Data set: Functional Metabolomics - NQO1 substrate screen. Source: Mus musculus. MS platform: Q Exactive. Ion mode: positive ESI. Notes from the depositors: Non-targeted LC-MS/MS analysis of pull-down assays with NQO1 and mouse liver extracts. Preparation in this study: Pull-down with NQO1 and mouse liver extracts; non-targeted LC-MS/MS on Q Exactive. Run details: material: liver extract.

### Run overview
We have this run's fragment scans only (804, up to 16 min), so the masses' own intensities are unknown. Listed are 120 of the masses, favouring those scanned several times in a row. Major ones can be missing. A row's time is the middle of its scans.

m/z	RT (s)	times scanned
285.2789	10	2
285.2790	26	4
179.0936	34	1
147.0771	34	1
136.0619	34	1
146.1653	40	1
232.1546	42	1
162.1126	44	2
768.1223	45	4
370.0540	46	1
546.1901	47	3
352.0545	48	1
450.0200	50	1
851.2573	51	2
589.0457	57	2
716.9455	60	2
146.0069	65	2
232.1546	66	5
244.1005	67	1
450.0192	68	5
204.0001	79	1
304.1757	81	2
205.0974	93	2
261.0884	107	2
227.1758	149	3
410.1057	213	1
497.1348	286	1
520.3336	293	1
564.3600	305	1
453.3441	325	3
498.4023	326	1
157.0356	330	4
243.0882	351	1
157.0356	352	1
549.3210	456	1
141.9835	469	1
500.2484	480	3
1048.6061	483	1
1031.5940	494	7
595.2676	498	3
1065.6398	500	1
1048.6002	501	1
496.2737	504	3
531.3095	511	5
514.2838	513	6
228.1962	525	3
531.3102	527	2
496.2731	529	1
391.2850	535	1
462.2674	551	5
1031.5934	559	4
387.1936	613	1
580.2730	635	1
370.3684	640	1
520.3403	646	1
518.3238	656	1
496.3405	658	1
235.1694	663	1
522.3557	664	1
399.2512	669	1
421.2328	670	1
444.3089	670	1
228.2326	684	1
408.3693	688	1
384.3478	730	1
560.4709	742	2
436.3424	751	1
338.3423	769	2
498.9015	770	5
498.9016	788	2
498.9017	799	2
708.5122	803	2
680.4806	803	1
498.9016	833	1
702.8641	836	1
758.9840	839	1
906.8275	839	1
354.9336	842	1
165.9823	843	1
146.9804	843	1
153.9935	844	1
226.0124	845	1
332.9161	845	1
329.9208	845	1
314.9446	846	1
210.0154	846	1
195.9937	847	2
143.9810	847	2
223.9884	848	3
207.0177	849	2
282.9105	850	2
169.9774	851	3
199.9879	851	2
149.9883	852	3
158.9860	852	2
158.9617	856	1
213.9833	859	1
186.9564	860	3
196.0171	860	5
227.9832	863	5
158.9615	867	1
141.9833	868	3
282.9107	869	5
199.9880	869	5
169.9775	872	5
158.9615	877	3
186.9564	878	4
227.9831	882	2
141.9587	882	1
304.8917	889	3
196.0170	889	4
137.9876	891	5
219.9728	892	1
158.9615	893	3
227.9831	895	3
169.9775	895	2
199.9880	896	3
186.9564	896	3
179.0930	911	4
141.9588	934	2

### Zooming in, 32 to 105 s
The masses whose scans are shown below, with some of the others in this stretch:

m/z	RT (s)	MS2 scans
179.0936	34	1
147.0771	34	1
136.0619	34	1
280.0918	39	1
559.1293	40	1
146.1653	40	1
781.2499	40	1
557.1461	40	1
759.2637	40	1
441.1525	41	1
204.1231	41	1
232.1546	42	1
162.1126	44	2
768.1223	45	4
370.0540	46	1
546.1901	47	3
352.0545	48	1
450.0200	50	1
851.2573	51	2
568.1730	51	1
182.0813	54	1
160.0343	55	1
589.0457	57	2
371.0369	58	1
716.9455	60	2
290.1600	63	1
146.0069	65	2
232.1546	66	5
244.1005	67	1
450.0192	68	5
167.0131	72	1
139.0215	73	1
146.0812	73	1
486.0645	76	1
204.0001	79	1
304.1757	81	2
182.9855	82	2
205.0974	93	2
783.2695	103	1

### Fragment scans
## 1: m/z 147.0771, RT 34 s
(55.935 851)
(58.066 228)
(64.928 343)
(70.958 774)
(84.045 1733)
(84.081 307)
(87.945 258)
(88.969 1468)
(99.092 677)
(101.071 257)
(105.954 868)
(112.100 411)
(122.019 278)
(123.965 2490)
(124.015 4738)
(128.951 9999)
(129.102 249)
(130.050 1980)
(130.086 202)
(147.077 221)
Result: Tentative composition C5H11N2O3+. A better scan would help confirm this. Much of the strong signal is not assigned to this ion.

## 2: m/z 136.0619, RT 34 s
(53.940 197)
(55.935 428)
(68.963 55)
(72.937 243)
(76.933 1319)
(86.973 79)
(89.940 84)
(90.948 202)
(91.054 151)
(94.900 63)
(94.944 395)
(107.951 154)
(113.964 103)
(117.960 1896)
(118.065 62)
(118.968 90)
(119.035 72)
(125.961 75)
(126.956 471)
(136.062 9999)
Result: Reads as inorganic or metal-containing ion. A better scan would help confirm this. Confidence 0.78.

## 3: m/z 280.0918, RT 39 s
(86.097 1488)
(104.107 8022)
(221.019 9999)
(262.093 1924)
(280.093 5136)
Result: [M+Na]+ of C8H20NO6P, probably Glycero-3-phosphocholine, C[N+](C)(C)CCOP(=O)([O-])OCC(O)CO. Confidence 0.83. Class: Glycerophospholipids.
Ranked candidates for C8H20NO6P [M+Na]+:
- Glycero-3-phosphocholine, C[N+](C)(C)CCOP(=O)([O-])OCC(O)CO, p=0.83
- something else, p=0.17
Annotated peaks:
- 86.097 C5H12N+ (loss of C3H8NaO6P)
- 104.107 C5H14NO+ choline
- 221.019 C5H11NaO6P+ from *CCOP(=O)([O-])OCC(O)CO
- 280.093 C8H20NNaO6P+ precursor

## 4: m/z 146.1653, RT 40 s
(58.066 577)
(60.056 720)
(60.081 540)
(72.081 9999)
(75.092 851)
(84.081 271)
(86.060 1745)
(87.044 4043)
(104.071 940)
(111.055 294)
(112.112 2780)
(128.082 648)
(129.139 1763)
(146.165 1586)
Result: [M+H]+ of C7H19N3, probably spermidine, NCCCCNCCCN. Confidence 0.87. Class: Organonitrogen compounds.
Ranked candidates for C7H19N3 [M+H]+:
- spermidine, NCCCCNCCCN, p=0.87
- something else, p=0.13
Annotated peaks:
- 58.066 C3H8N+ (loss of C4H12N2)
- 60.081 C3H10N+ (loss of C4H10N2)
- 72.081 C4H10N+ from *CCCCN
- 75.092 C3H11N2+ (loss of C4H9N)
- 129.139 C7H17N2+ (loss of NH3)
- 146.165 C7H20N3+ precursor

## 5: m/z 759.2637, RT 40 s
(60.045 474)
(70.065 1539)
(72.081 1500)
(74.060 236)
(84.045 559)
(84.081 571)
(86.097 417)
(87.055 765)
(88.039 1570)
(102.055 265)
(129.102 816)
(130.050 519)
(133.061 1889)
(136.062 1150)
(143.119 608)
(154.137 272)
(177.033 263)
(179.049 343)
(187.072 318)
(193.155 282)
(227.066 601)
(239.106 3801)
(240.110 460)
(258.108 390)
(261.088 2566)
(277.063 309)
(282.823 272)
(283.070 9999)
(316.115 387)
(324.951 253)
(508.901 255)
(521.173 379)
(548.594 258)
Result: Formula: undetermined. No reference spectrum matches.

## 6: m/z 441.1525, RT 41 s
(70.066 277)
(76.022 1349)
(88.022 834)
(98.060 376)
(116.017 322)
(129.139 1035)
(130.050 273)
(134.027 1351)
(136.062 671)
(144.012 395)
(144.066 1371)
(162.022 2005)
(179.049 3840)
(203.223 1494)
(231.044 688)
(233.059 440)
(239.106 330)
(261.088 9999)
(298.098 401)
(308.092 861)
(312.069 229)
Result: Losses from the precursor: C6H12O6 to 261.088. Formula: undetermined. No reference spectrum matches.

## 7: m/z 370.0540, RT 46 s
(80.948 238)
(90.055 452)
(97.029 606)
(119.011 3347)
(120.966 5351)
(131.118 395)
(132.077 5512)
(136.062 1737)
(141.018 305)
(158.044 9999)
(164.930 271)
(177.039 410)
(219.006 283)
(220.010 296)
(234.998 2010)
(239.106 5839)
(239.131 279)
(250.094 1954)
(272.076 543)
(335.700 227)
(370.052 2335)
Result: Likely adenosine 5'-monophosphate, Nc1ncnc2c1ncn2C1OC(COP(=O)(O)O)C(O)C1O or a close isomer (C10H14N5O7P, [M+Na]+). Confidence 0.73. Class: Purine nucleotides.
Ranked candidates for C10H14N5O7P [M+Na]+:
- adenosine 5'-monophosphate, Nc1ncnc2c1ncn2C1OC(COP(=O)(O)O)C(O)C1O, p=0.50
- Alpha-adenosine monophosphate, Nc1ncnc2ncn(C3OC(COP(=O)(O)O)C(O)C3O)c12, p=0.05
- 3'-AMP, Nc1ncnc2c1ncn2C1OC(CO)C(OP(=O)(O)O)C1O, p=0.03
- something else, p=0.42
Annotated peaks:
- 90.055 C3H8NO2+
- 97.029 C5H5O2+
- 119.011 C5H4NaO2+
- 132.077 C4H10N3O2+
- 136.062 C5H6N5+
- 158.044 C5H5N5Na+
- 272.076 C10H11N5NaO3+ (loss of H3PO4)
- 370.052 C10H14N5NaO7P+ precursor

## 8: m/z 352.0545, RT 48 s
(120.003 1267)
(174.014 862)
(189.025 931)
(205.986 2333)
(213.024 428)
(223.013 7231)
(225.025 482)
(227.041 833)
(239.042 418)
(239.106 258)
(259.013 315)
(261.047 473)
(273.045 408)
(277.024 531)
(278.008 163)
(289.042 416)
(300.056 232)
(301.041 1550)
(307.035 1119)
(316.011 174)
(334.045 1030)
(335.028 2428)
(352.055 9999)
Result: Losses from the precursor: NH3 to 335.028, H2O to 334.045, C5H7NO3 to 223.013. Tentative formulas, best first: C12H19ClN3O3S2+ 0.12. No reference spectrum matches.

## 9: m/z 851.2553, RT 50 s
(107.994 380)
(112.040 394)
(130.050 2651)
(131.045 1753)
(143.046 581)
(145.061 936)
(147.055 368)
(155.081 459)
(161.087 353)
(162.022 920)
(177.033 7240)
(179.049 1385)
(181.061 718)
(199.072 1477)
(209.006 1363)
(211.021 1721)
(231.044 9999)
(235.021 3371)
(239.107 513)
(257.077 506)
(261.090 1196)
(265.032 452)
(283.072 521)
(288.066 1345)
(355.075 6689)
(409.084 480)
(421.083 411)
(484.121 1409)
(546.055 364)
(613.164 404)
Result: Formula: undetermined. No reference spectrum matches.

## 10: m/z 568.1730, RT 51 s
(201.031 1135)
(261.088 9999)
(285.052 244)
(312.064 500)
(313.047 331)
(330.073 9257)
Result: Tentative formulas, best first: C22H36NO12P2+ 0.12. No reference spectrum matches.

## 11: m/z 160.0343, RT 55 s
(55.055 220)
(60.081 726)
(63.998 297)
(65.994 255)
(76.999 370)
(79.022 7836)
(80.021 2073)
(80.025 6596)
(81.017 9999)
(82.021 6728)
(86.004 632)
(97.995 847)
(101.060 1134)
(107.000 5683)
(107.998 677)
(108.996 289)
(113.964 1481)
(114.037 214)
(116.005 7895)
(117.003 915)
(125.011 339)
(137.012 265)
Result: Formula: undetermined. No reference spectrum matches.

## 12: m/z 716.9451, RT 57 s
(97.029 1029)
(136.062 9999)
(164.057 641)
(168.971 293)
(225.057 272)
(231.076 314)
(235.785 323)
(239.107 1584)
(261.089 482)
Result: Formula: undetermined. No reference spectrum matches.

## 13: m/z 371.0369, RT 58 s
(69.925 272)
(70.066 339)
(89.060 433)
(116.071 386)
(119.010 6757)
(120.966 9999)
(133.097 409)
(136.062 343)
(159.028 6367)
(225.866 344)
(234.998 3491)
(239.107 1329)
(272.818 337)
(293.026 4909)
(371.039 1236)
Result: [M+Na]+ of C10H13N4O8P, probably Inosine-5'-monophosphate, O=c1nc[nH]c2c1ncn2C1OC(COP(=O)(O)O)C(O)C1O. Confidence 0.72. Class: Purine nucleotides.
Ranked candidates for C10H13N4O8P [M+Na]+:
- Inosine-5'-monophosphate, O=c1nc[nH]c2c1ncn2C1OC(COP(=O)(O)O)C(O)C1O, p=0.72
- something else, p=0.28
Annotated peaks:
- 89.060 C4H9O2+
- 119.010 C5H4NaO2+
- 159.028 C5H4N4NaO+
- 371.039 C10H13N4NaO8P+ precursor

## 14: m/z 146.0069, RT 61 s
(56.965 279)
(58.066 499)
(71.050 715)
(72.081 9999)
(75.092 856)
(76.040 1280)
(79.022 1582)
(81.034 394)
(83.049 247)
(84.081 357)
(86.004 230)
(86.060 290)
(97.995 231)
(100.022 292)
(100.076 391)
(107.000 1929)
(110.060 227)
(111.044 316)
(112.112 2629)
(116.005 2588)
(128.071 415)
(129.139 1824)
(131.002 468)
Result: Formula: undetermined. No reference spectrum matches.

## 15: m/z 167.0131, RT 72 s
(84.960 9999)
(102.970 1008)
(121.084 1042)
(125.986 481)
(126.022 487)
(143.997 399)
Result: Reads as inorganic or metal-containing ion. Confidence 0.80.

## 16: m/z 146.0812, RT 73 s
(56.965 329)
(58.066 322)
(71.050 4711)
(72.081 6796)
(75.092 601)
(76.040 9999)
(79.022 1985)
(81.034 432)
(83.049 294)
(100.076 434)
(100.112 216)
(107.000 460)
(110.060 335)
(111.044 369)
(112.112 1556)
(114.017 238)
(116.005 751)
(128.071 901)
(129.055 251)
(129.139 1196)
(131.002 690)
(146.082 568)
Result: Tentatively N-Isobutyrylglycine, CC(C)C(=O)NCC(=O)O (C6H11NO3, [M+H]+). Confidence 0.64. Class: Carboxylic acids and derivatives.
Ranked candidates for C6H11NO3 [M+H]+:
- N-Isobutyrylglycine, CC(C)C(=O)NCC(=O)O, p=0.64
- N-butyrylglycine, CCCC(=O)NCC(=O)O, p=0.07
- something else, p=0.29
Annotated peaks:
- 71.050 C4H7O+ (loss of C2H5NO2)
- 72.081 C4H10N+ (loss of C2H2O3)
- 76.040 C2H6NO2+ (loss of C4H6O)
- 81.034 C5H5O+
- 100.076 C5H10NO+ (loss of CH2O2)
- 128.071 C6H10NO2+ (loss of H2O)
- 146.082 C6H12NO3+ precursor

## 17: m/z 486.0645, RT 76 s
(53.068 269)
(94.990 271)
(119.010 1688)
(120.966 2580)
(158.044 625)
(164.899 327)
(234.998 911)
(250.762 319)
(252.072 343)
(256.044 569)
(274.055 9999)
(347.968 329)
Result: [M+Na]+ of C14H18N5O11P, probably N(6)-(1,2-dicarboxyethyl)-AMP, O=C(O)CC(Nc1ncnc2c1ncn2C1OC(COP(=O)(O)O)C(O)C1O)C(=O)O. Confidence 0.77. Class: Purine nucleotides.
Ranked candidates for C14H18N5O11P [M+Na]+:
- N(6)-(1,2-dicarboxyethyl)-AMP, O=C(O)CC(Nc1ncnc2c1ncn2C1OC(COP(=O)(O)O)C(O)C1O)C(=O)O, p=0.77
- something else, p=0.23
Annotated peaks:
- 119.010 C5H4NaO2+

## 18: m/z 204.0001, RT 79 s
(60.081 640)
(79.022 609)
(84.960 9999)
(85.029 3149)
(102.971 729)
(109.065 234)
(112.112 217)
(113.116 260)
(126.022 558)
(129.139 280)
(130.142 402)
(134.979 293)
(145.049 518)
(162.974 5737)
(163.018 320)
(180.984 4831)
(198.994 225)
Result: Reads as inorganic or metal-containing ion. Confidence 0.80.

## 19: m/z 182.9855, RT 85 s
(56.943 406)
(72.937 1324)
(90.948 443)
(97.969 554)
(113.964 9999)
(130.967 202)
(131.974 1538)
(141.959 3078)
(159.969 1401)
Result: Reads as inorganic or metal-containing ion. Confidence 0.80.

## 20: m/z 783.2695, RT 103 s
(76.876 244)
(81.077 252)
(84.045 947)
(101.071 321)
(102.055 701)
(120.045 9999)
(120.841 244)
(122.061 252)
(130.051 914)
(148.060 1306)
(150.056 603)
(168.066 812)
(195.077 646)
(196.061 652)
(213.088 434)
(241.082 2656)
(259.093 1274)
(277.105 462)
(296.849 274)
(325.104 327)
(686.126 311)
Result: C32H43N6O17+; most likely C32H42N6O17 as [M+H]+. No structure assigned. Confidence 0.82.
Ranked candidates for C32H42N6O17 [M+H]+:
- Nc1ccc(C(=O)NC(CCC(=O)NC(CCC(=O)NC(CCC(=O)NC(CCC(=O)NC(CCC(=O)O)C(=O)O)C(=O)O)C(=O)O)C(=O)O)C(=O)O)cc1 (in silico), p=0.21
- something else, p=0.79
Annotated peaks:
- 84.045 C4H6NO+
- 102.055 C4H8NO2+
- 120.045 C7H6NO+
- 130.051 C5H8NO3+
- 148.060 C5H10NO4+
- 150.056 C8H8NO2+
- 168.066 C8H10NO3+
- 195.077 C9H11N2O3+
- 196.061 C9H10NO4+
- 241.082 C10H13N2O5+
- 259.093 C10H15N2O6+
- 277.105 C11H13N6O3+

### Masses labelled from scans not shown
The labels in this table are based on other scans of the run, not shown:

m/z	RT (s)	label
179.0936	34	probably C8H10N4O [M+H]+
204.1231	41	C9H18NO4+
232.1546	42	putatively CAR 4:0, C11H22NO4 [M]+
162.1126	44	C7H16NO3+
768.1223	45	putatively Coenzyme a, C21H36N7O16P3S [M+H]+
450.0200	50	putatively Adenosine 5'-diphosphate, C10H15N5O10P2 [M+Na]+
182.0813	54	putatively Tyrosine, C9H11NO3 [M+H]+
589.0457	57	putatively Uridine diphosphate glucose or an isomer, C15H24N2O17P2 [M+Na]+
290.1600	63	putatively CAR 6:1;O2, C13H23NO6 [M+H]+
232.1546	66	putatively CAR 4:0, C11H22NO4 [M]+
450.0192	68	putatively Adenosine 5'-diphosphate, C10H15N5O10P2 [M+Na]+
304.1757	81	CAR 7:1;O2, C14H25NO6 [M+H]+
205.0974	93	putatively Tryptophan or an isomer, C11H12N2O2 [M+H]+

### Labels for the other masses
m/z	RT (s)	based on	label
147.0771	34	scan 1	tentatively C5H11N2O3+ (the spectrum may be mixed)
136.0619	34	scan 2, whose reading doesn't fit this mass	unlabelled
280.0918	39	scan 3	likely Glycero-3-phosphocholine, C8H20NO6P [M+Na]+
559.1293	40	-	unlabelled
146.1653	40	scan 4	likely spermidine, C7H19N3 [M+H]+
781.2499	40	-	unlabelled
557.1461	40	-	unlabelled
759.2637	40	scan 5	unlabelled
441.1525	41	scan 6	unlabelled
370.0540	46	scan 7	likely adenosine 5'-monophosphate or an isomer, C10H14N5O7P [M+Na]+
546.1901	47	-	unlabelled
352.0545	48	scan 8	unlabelled
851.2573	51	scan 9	unlabelled
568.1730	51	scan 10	unlabelled
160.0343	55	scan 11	unlabelled
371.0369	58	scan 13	likely Inosine-5'-monophosphate, C10H13N4O8P [M+Na]+
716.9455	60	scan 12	unlabelled
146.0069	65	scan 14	unlabelled
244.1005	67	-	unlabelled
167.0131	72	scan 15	probably an inorganic or metal-containing ion
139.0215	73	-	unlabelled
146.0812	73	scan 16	tentatively N-Isobutyrylglycine, C6H11NO3 [M+H]+
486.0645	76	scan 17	likely N(6)-(1,2-dicarboxyethyl)-AMP, C14H18N5O11P [M+Na]+
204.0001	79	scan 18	probably an inorganic or metal-containing ion
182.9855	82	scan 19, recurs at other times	probably an inorganic or metal-containing ion (perhaps background, or a peak's tail)
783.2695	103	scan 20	probably C32H42N6O17 [M+H]+